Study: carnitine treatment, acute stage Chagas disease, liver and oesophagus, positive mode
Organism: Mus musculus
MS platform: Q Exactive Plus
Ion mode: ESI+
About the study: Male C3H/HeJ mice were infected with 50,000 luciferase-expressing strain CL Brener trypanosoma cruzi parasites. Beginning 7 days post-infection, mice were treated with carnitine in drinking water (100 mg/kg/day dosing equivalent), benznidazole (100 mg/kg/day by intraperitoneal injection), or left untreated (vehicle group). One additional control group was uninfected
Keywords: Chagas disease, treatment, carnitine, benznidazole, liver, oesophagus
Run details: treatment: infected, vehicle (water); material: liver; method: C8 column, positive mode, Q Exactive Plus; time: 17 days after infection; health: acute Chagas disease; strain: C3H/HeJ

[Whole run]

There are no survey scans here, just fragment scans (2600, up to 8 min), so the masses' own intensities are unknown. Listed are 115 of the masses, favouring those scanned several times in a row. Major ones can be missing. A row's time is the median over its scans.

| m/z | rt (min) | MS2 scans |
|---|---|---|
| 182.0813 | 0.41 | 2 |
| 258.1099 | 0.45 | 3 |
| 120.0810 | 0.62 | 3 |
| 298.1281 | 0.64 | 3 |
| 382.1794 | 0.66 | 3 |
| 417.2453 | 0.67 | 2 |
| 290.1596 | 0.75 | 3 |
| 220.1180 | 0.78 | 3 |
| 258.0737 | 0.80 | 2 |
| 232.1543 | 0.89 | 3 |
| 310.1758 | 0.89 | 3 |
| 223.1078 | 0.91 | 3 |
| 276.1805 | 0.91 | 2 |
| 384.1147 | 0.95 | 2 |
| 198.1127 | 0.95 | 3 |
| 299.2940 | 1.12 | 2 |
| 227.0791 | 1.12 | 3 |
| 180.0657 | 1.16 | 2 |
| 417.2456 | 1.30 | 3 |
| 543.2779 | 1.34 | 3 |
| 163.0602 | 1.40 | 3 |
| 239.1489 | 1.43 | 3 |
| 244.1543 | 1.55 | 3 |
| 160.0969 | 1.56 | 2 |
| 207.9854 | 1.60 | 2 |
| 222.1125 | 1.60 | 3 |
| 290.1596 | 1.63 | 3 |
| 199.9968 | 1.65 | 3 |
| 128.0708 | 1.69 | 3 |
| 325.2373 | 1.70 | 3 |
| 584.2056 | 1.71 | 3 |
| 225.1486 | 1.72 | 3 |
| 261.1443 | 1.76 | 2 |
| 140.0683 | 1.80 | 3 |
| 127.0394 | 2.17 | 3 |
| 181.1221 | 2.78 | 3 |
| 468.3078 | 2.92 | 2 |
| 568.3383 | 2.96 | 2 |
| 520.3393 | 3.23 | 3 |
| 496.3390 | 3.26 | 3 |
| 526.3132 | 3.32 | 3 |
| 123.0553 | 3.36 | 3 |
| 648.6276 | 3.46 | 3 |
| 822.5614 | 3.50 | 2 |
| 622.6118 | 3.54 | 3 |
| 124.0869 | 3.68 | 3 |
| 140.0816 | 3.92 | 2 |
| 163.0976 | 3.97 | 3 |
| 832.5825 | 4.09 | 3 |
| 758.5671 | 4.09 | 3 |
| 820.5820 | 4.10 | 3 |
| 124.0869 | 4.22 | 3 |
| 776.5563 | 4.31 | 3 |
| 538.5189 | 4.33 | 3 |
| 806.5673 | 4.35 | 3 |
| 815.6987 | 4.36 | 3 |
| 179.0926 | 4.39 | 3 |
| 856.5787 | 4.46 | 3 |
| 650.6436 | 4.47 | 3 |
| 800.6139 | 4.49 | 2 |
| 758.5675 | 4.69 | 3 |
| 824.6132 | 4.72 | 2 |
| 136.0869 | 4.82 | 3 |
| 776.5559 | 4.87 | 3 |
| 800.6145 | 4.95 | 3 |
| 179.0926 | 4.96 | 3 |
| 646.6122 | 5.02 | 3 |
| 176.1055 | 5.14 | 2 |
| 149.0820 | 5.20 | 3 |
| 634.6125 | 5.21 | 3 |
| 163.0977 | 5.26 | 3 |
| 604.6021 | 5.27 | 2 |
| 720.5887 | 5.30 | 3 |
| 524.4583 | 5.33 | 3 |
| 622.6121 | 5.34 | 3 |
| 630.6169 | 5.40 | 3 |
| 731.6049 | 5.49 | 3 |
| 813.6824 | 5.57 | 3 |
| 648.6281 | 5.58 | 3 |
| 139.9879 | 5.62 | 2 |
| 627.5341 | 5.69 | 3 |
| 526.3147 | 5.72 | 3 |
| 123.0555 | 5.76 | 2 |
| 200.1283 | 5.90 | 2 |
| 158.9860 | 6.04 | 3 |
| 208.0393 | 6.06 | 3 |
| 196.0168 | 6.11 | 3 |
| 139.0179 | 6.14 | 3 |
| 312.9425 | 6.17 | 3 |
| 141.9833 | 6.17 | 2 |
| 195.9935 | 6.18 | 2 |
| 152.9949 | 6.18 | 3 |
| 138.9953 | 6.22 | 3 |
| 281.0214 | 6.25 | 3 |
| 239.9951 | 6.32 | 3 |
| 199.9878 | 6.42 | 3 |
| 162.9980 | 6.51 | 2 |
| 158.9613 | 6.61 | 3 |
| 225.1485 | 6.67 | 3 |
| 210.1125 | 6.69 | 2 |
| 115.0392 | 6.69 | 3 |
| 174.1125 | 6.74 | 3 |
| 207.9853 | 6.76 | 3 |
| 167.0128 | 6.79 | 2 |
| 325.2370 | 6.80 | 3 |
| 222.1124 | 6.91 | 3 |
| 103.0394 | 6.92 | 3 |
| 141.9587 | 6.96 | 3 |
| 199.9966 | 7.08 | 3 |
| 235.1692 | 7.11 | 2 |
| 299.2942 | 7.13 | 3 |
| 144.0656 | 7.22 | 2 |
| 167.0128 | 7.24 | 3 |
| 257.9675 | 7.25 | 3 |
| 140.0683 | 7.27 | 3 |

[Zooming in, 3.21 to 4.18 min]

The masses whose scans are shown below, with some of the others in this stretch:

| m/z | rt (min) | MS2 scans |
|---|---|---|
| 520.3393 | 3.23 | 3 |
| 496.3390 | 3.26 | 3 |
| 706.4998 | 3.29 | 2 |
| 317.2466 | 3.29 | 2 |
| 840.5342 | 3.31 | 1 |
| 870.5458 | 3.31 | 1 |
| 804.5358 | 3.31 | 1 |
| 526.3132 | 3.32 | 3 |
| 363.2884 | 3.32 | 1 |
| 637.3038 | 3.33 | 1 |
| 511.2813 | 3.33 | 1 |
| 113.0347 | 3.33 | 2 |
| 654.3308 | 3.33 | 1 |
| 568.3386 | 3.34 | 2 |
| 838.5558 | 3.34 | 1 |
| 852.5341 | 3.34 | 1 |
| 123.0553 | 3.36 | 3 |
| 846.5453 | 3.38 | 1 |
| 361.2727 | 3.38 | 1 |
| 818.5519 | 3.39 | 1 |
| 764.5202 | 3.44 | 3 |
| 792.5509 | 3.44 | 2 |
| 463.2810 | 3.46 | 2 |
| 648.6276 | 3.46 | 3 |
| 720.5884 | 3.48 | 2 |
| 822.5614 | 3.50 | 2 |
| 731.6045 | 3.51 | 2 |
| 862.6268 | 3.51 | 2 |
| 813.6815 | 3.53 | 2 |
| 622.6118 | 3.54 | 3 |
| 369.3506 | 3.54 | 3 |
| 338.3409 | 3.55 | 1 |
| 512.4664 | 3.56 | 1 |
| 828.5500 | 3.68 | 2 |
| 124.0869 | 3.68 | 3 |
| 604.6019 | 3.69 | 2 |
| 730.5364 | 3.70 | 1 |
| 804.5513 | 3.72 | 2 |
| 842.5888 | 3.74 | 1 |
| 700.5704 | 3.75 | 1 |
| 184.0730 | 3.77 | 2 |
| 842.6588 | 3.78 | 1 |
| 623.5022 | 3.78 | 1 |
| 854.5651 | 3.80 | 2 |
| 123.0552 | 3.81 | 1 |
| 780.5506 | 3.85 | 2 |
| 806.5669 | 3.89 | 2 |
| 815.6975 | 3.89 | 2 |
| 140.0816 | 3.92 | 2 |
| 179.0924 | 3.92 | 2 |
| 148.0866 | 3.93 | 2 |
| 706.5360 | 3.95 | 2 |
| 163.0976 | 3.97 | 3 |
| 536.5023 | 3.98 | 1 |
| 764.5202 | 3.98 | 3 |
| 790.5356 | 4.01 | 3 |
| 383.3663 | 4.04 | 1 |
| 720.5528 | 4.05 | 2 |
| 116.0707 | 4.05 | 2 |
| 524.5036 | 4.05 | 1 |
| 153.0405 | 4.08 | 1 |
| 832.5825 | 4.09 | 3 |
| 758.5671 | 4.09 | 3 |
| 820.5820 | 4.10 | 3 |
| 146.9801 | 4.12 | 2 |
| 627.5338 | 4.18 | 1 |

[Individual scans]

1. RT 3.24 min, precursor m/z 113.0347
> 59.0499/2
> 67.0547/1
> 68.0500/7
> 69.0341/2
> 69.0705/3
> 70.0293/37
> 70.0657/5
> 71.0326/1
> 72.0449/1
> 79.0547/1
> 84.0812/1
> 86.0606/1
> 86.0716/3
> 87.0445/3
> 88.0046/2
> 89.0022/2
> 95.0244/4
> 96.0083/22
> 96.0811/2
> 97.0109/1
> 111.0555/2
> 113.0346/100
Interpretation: [M+H]+ of C4H4N2O2; best candidate, uncertain: Uracil, O=c1cc[nH]c(=O)[nH]1.
Peak assignments: 113.0346 C4H5N2O2+ (precursor) | 96.0083 C4H2NO2+ (loss of NH3) | 95.0244 C4H3N2O+ (loss of H2O) | 70.0293 C3H4NO+ (loss of HNCO)
Candidates for C4H4N2O2 [M+H]+, with the chance of each: 0.55 Uracil, O=c1cc[nH]c(=O)[nH]1 | 0.45 something else

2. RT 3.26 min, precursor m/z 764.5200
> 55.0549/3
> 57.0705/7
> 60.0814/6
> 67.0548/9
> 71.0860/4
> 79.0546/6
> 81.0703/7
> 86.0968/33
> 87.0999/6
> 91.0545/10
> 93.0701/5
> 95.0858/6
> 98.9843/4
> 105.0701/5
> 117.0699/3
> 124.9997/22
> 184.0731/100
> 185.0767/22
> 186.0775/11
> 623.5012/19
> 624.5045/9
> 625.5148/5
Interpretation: Best ion formula, uncertain: C43H75NO8P+. Class: Glycerophospholipids.
Peak assignments: 184.0731 C5H15NO4P+ | 124.9997 C2H6O4P+ | 105.0701 C8H9+ | 95.0858 C7H11+ | 93.0701 C7H9+ | 91.0545 C7H7+ | 86.0968 C5H12N+ | 81.0703 C6H9+ | 79.0546 C6H7+ | 71.0860 C5H11+ | 67.0548 C5H7+ | 60.0814 C3H10N+ | 57.0705 C4H9+

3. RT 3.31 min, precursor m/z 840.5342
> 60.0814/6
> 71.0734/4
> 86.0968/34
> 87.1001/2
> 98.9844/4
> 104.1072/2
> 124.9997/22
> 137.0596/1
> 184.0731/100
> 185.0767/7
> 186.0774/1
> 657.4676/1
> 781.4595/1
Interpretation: Low-mass fragments fit 86.0968 C5H12N+, 60.0814 C3H10N+.

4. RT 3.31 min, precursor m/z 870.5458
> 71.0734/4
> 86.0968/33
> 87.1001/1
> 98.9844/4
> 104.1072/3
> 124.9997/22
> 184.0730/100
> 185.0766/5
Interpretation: Best ion formula, uncertain: C46H81NO12P+. Class: Glycerophospholipids.
Peak assignments: 184.0730 C5H15NO4P+ | 124.9997 C2H6O4P+ | 86.0968 C5H12N+
Candidates, with the chance of each: 0.15 CCCCCC(O)C=CC1C(=O)CC(O)C1CCCCCCC(=O)OC(COC(=O)CCCCCCCCc1oc(CCC)c(C)c1C)COP(=O)(O)OCC[N+](C)(C)C as [M+H]+ | 0.08 CCCCCC(O)C=CC1C(=O)CC(O)C1CCCCCCC(=O)OCC(COP(=O)(O)OCC[N+](C)(C)C)OC(=O)CCCCCCCCc1oc(CCC)c(C)c1C as [M+H]+ | 0.03 CCC=CCC(C=CC1C2CC(OO2)C1CC=CCCCC(=O)OC(COC(=O)CCCCCCCC=CCCCCCCCC)COP(=O)([O-])OCC[N+](C)(C)C)OO as [M+H]+ | 0.74 something else

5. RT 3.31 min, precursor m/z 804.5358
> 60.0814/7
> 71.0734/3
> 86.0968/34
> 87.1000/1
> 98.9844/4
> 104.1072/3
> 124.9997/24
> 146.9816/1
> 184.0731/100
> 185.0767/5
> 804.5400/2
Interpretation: Tentatively CCCCCCCCCCCCCC(=O)OCC(COP(=O)([O-])OCC[N+](C)(C)C)OC(=O)CCCC=CCC1C(O)CC(O)C1C=CC(O)CCCCC or a related isomer (C42H78NO11P, [M+H]+). Class: Glycerophospholipids. This ion alone may not settle the call.
Peak assignments: 804.5400 C42H79NO11P+ (precursor) | 184.0731 C5H15NO4P+ | 124.9997 C2H6O4P+ | 98.9844 H4O4P+ | 86.0968 C5H12N+ | 60.0814 C3H10N+

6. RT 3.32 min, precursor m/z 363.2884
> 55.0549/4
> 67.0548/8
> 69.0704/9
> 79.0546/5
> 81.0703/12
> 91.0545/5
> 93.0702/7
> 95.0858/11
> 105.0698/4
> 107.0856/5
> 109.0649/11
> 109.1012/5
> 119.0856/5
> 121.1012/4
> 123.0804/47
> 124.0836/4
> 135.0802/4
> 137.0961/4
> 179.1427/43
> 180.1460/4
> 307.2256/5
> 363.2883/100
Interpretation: Tentatively methyl 11-(3,4-dimethyl-5-pentylfuran-2-yl)undec-10-enoate, CCCCCc1oc(C=CCCCCCCCCC(=O)OC)c(C)c1C or a related isomer (C23H38O3, [M+H]+). Class: Fatty Acyls.
Peak assignments: 363.2883 C23H39O3+ (precursor) | 307.2256 C19H31O3+ (loss of C4H8) | 179.1427 C12H19O+ | 137.0961 C9H13O+ | 135.0802 C9H11O+ | 123.0804 C8H11O+ | 121.1012 C9H13+ | 119.0856 C9H11+ | 109.1012 C8H13+ | 109.0649 C7H9O+ | 107.0856 C8H11+ | 105.0698 C8H9+ | 95.0858 C7H11+ | 93.0702 C7H9+ | 91.0545 C7H7+ | 81.0703 C6H9+ | 79.0546 C6H7+ | 69.0704 C5H9+ | 67.0548 C5H7+ | 55.0549 C4H7+

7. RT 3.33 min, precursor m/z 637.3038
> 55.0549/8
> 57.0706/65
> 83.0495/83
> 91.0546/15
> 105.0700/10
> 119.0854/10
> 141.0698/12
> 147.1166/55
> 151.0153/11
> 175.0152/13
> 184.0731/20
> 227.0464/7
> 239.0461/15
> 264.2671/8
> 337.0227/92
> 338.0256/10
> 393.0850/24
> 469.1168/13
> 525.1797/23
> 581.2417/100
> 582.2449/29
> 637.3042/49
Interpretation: Best ion formula, uncertain: C33H51O8P2+.
Peak assignments: 637.3042 C33H51O8P2+ (precursor) | 581.2417 C29H43O8P2+ (loss of C4H8) | 525.1797 C25H35O8P2+ | 469.1168 C21H27O8P2+ | 393.0850 C15H23O8P2+ | 337.0227 C11H15O8P2+ | 227.0464 C10H12O4P+ | 175.0152 C6H8O4P+ | 151.0153 C4H8O4P+ | 147.1166 C11H15+ | 141.0698 C11H9+ | 119.0854 C9H11+ | 105.0700 C8H9+ | 91.0546 C7H7+ | 83.0495 C5H7O+ | 57.0706 C4H9+ | 55.0549 C4H7+

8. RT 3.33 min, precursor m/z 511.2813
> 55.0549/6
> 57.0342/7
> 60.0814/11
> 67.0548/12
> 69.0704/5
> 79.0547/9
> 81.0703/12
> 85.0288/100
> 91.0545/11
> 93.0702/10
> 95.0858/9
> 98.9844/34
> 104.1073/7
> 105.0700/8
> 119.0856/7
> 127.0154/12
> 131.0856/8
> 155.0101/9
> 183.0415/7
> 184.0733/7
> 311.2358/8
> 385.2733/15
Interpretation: Low-mass fragments fit 131.0856 C10H11+, 119.0856 C9H11+, 105.0700 C8H9+, 104.1073 C5H14NO+, 95.0858 C7H11+, 93.0702 C7H9+, 91.0545 C7H7+, 85.0288 C4H5O2+, 81.0703 C6H9+, 79.0547 C6H7+, 69.0704 C5H9+, 67.0548 C5H7+, 60.0814 C3H10N+, 57.0342 C3H5O+, 55.0549 C4H7+. Often a marker: 85.0288 (the acylcarnitine marker); isomers are possible.

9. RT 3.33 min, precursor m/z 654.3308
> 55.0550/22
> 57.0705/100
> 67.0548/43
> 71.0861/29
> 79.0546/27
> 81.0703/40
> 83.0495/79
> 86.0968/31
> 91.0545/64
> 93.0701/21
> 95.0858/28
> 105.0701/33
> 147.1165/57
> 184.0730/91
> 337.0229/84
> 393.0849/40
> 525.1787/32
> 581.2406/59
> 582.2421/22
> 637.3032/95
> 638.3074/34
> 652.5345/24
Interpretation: Best ion formula, uncertain: C33H54NO8P2+. This scan alone may not settle the call.
Peak assignments: 637.3032 C33H51O8P2+ (loss of NH3) | 525.1787 C25H35O8P2+ | 393.0849 C15H23O8P2+ | 337.0229 C11H15O8P2+ | 184.0730 C5H15NO4P+ | 147.1165 C11H15+ | 105.0701 C8H9+ | 95.0858 C7H11+ | 93.0701 C7H9+ | 91.0545 C7H7+ | 83.0495 C5H7O+ | 81.0703 C6H9+ | 79.0546 C6H7+ | 71.0861 C5H11+ | 67.0548 C5H7+ | 57.0705 C4H9+ | 55.0550 C4H7+

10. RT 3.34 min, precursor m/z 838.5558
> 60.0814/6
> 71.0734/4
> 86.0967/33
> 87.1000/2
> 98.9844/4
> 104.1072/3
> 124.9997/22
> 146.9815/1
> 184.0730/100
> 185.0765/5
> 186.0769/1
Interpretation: Best ion formula, uncertain: C44H82NNaO10P+. This ion alone may not settle the call.
Peak assignments: 86.0967 C5H12N+ | 60.0814 C3H10N+

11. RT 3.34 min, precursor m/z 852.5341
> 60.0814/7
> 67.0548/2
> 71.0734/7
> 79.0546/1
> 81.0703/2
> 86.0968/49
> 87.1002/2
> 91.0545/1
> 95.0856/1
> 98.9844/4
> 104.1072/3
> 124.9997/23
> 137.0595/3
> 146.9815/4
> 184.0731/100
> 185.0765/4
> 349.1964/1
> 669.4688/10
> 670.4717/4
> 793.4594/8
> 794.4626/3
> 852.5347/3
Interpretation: Low-mass fragments fit 86.0968 C5H12N+, 60.0814 C3H10N+.

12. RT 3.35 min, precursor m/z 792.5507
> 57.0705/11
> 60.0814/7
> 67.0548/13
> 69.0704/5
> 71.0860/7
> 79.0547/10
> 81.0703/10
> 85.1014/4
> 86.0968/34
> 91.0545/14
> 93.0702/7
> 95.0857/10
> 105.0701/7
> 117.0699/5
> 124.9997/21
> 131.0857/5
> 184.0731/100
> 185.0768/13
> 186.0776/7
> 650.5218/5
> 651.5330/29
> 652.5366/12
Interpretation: Best ion formula, uncertain: C45H79NO8P+.
Peak assignments: 184.0731 C5H15NO4P+ | 131.0857 C10H11+ | 124.9997 C2H6O4P+ | 117.0699 C9H9+ | 105.0701 C8H9+ | 95.0857 C7H11+ | 93.0702 C7H9+ | 91.0545 C7H7+ | 86.0968 C5H12N+ | 81.0703 C6H9+ | 79.0547 C6H7+ | 71.0860 C5H11+ | 69.0704 C5H9+ | 67.0548 C5H7+ | 60.0814 C3H10N+ | 57.0705 C4H9+

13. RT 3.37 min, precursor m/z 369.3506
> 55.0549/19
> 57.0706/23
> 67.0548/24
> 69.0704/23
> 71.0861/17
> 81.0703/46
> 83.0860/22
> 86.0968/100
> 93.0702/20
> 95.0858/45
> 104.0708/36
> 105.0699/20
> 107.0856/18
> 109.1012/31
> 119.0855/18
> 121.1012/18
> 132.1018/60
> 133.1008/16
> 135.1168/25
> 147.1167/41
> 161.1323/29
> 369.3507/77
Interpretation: Low-mass fragments fit 161.1323 C12H17+, 147.1167 C11H15+, 135.1168 C10H15+, 133.1008 C10H13+, 121.1012 C9H13+, 119.0855 C9H11+, 109.1012 C8H13+, 107.0856 C8H11+, 105.0699 C8H9+, 104.0708 C4H10NO2+, 95.0858 C7H11+, 93.0702 C7H9+, 86.0968 C5H12N+, 83.0860 C6H11+, 81.0703 C6H9+, 71.0861 C5H11+, 69.0704 C5H9+, 67.0548 C5H7+, 57.0706 C4H9+, 55.0549 C4H7+.

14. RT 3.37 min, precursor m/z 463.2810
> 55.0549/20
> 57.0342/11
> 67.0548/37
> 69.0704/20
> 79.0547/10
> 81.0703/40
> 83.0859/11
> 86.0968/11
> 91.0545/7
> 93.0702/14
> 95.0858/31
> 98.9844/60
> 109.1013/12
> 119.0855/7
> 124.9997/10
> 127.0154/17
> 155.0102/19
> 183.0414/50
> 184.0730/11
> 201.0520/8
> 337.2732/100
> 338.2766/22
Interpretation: Low-mass fragments fit 119.0855 C9H11+, 109.1013 C8H13+, 95.0858 C7H11+, 93.0702 C7H9+, 91.0545 C7H7+, 86.0968 C5H12N+, 83.0859 C6H11+, 81.0703 C6H9+, 79.0547 C6H7+, 69.0704 C5H9+, 67.0548 C5H7+, 57.0342 C3H5O+, 55.0549 C4H7+.

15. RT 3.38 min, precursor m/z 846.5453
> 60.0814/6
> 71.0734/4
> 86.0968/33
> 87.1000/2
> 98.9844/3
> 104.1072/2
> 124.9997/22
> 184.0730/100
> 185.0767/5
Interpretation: A weak lead: PC 36:4;O4, C44H80NO12P, [M+H]+.
Peak assignments: 184.0730 C5H15NO4P+ | 124.9997 C2H6O4P+ | 86.0968 C5H12N+ | 60.0814 C3H10N+

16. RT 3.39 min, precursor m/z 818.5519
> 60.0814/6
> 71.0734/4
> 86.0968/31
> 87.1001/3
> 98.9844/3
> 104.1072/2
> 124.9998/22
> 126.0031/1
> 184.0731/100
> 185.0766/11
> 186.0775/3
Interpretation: Low-mass fragments fit 86.0968 C5H12N+, 60.0814 C3H10N+.

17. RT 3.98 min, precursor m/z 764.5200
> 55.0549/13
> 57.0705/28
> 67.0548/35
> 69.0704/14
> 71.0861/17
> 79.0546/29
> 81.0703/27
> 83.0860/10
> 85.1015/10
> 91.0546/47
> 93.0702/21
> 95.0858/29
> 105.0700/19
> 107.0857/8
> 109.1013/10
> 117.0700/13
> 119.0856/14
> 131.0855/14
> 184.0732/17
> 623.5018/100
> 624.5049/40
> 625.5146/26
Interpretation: The ion is C43H75NO8P+.
Peak assignments: 184.0732 C5H15NO4P+ | 131.0855 C10H11+ | 119.0856 C9H11+ | 117.0700 C9H9+ | 109.1013 C8H13+ | 107.0857 C8H11+ | 105.0700 C8H9+ | 95.0858 C7H11+ | 93.0702 C7H9+ | 91.0546 C7H7+ | 85.1015 C6H13+ | 83.0860 C6H11+ | 81.0703 C6H9+ | 79.0546 C6H7+ | 71.0861 C5H11+ | 69.0704 C5H9+ | 67.0548 C5H7+ | 57.0705 C4H9+ | 55.0549 C4H7+

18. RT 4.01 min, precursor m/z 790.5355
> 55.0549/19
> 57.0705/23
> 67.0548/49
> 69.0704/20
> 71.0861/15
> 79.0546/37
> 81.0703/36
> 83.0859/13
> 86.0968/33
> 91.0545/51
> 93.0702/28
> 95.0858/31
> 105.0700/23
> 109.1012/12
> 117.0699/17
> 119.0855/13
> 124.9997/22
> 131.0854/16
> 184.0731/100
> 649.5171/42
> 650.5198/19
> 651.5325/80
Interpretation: Best ion formula, uncertain: C45H77NO8P+.
Peak assignments: 651.5325 C43H71O4+ | 184.0731 C5H15NO4P+ | 131.0854 C10H11+ | 124.9997 C2H6O4P+ | 119.0855 C9H11+ | 117.0699 C9H9+ | 109.1012 C8H13+ | 105.0700 C8H9+ | 95.0858 C7H11+ | 93.0702 C7H9+ | 91.0545 C7H7+ | 86.0968 C5H12N+ | 83.0859 C6H11+ | 81.0703 C6H9+ | 79.0546 C6H7+ | 71.0861 C5H11+ | 69.0704 C5H9+ | 67.0548 C5H7+ | 57.0705 C4H9+ | 55.0549 C4H7+

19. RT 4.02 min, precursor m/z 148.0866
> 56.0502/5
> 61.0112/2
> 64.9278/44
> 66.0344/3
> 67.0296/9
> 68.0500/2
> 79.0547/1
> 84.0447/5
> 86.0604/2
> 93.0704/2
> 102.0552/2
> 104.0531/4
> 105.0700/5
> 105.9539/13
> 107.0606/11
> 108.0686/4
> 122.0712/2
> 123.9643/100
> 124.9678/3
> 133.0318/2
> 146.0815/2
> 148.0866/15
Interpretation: Best ion formula, uncertain: C8H10N3+. Some main peaks are unassigned, so the spectrum may be mixed.

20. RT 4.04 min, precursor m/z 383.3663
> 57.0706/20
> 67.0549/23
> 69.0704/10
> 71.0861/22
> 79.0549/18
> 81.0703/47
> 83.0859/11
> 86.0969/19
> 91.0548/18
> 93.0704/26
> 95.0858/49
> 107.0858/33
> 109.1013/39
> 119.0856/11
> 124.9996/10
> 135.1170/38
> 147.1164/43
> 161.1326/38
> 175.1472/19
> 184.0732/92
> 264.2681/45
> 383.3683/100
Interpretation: Low-mass fragments fit 161.1326 C12H17+, 147.1164 C11H15+, 135.1170 C10H15+, 119.0856 C9H11+, 109.1013 C8H13+, 107.0858 C8H11+, 95.0858 C7H11+, 93.0704 C7H9+, 91.0548 C7H7+, 86.0969 C5H12N+, 83.0859 C6H11+, 81.0703 C6H9+, 79.0549 C6H7+, 71.0861 C5H11+, 69.0704 C5H9+, 67.0549 C5H7+, 57.0706 C4H9+. Often a marker: 91.0548 (benzyl or tropylium); isomers are possible.

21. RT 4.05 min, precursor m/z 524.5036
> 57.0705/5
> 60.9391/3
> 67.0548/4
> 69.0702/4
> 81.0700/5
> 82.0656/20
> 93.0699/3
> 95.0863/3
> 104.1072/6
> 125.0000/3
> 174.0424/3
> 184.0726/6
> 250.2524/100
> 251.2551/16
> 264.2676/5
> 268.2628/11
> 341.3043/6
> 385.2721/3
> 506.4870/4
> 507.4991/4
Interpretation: Likely formula C33H65NO3 ([M+H]+, ion C33H66NO3+).
Peak assignments: 341.3043 C21H41O3+ | 268.2628 C17H34NO+ | 264.2676 C18H34N+ | 250.2524 C17H32N+ | 104.1072 C5H14NO+ | 82.0656 C5H8N+ | 81.0700 C6H9+ | 57.0705 C4H9+

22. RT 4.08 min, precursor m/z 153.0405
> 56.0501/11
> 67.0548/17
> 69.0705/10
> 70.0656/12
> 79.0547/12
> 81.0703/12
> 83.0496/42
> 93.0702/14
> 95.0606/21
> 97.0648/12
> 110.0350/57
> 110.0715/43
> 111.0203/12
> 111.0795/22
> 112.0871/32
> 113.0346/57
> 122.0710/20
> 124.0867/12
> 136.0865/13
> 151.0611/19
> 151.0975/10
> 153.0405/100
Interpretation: Best ion formula, uncertain: C5H5N4O2+. This scan alone may not settle the call.

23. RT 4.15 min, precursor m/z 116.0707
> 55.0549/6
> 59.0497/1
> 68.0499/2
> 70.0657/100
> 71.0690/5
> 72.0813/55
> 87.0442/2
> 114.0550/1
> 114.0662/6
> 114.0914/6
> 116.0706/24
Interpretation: [M+H]+ of C5H9NO2; best candidate, uncertain: Proline, O=C(O)C1CCCN1. Class: Carboxylic acids and derivatives.
Peak assignments: 116.0706 C5H10NO2+ (precursor) | 72.0813 C4H10N+ (loss of CO2) | 70.0657 C4H8N+ (loss of CH2O2) | 55.0549 C4H7+ (loss of CH3NO2)
Candidates for C5H9NO2 [M+H]+, with the chance of each: 0.68 Proline, O=C(O)C1CCCN1 | 0.04 2-imino-3-methylbutanoic acid, CC(C)C(=N)C(=O)O | 0.03 2-(prop-1-enylamino)acetic acid, CC=CNCC(=O)O | 0.25 something else

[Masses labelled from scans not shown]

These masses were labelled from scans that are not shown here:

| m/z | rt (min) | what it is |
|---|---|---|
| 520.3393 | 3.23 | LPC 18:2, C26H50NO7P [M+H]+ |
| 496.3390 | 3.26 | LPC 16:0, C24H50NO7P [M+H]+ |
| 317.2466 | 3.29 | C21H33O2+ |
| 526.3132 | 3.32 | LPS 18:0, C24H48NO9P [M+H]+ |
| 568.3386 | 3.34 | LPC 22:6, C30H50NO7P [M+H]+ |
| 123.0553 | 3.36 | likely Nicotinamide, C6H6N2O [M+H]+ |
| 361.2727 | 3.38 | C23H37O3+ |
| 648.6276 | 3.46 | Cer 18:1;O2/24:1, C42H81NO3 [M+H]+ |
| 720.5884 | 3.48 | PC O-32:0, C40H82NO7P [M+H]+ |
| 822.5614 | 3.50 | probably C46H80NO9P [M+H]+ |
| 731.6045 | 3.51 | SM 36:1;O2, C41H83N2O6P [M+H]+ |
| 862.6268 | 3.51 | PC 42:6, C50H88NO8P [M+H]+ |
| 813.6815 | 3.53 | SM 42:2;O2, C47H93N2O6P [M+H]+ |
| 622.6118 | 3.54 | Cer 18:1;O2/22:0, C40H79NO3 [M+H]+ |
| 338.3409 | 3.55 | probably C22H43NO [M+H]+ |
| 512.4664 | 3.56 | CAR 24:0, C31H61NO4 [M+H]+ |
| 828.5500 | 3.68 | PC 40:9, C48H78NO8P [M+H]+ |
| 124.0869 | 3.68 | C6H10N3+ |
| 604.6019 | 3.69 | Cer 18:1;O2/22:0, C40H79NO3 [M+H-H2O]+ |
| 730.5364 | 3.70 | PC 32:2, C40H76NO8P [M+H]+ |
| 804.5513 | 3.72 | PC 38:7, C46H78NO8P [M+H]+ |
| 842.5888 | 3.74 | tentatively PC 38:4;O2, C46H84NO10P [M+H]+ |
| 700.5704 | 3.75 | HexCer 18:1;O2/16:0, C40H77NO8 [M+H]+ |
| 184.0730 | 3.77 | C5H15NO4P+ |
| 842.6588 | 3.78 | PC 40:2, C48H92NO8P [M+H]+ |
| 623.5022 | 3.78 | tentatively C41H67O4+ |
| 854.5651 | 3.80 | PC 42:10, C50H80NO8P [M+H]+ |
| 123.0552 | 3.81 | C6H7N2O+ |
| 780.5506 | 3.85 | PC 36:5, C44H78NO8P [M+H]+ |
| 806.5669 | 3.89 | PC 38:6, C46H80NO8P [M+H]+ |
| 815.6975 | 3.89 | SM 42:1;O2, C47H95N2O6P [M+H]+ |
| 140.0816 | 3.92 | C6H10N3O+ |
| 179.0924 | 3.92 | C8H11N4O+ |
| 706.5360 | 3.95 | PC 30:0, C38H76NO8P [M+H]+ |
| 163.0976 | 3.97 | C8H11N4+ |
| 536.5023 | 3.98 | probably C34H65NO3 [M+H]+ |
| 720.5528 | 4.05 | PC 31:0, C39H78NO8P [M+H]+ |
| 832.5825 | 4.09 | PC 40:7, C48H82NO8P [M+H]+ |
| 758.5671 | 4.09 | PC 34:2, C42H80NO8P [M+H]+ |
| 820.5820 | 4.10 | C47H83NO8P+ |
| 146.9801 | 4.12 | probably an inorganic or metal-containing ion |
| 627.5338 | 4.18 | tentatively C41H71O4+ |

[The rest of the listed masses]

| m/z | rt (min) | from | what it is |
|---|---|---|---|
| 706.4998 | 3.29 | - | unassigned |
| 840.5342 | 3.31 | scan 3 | unassigned |
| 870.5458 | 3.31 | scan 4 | tentatively C46H81NO12P+ |
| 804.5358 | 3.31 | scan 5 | tentatively CCCCCCCCCCCCCC(=O)OCC(COP(=O)([O-])OCC[N+](C)(C)C)OC(=O)CCCC=CCC1C(O)CC(O)C1C=CC(O)CCCCC or an isomer, C42H78NO11P [M+H]+ |
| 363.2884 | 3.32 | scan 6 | tentatively methyl 11-(3,4-dimethyl-5-pentylfuran-2-yl)undec-10-enoate or an isomer, C23H38O3 [M+H]+ |
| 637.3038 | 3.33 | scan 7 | tentatively C33H51O8P2+ |
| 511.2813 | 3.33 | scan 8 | unassigned |
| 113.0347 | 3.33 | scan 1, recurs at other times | tentatively Uracil, C4H4N2O2 [M+H]+ (perhaps background, or a peak's tail) |
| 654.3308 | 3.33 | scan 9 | tentatively C33H54NO8P2+ |
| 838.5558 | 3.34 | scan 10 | tentatively C44H82NNaO10P+ |
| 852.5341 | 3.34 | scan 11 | unassigned |
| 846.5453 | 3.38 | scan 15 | tentatively PC 36:4;O4, C44H80NO12P [M+H]+ |
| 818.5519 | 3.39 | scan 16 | unassigned |
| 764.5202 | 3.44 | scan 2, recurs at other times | tentatively C43H75NO8P+ (perhaps background, or a peak's tail) |
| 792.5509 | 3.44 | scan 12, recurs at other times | tentatively C45H79NO8P+ (perhaps background, or a peak's tail) |
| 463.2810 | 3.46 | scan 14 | unassigned |
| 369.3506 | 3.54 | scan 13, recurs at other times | unassigned (perhaps background, or a peak's tail) |
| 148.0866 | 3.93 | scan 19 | tentatively C8H10N3+ (the spectrum may be mixed) |
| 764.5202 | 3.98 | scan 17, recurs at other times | C43H75NO8P+ (perhaps background, or a peak's tail) |
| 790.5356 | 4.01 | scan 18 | tentatively C45H77NO8P+ |
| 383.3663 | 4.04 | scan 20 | unassigned |
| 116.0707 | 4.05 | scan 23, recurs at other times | tentatively Proline, C5H9NO2 [M+H]+ (perhaps background, or a peak's tail) |
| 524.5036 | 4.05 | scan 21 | probably C33H65NO3 [M+H]+ |
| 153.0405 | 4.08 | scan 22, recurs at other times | tentatively C5H5N4O2+ (perhaps background, or a peak's tail) |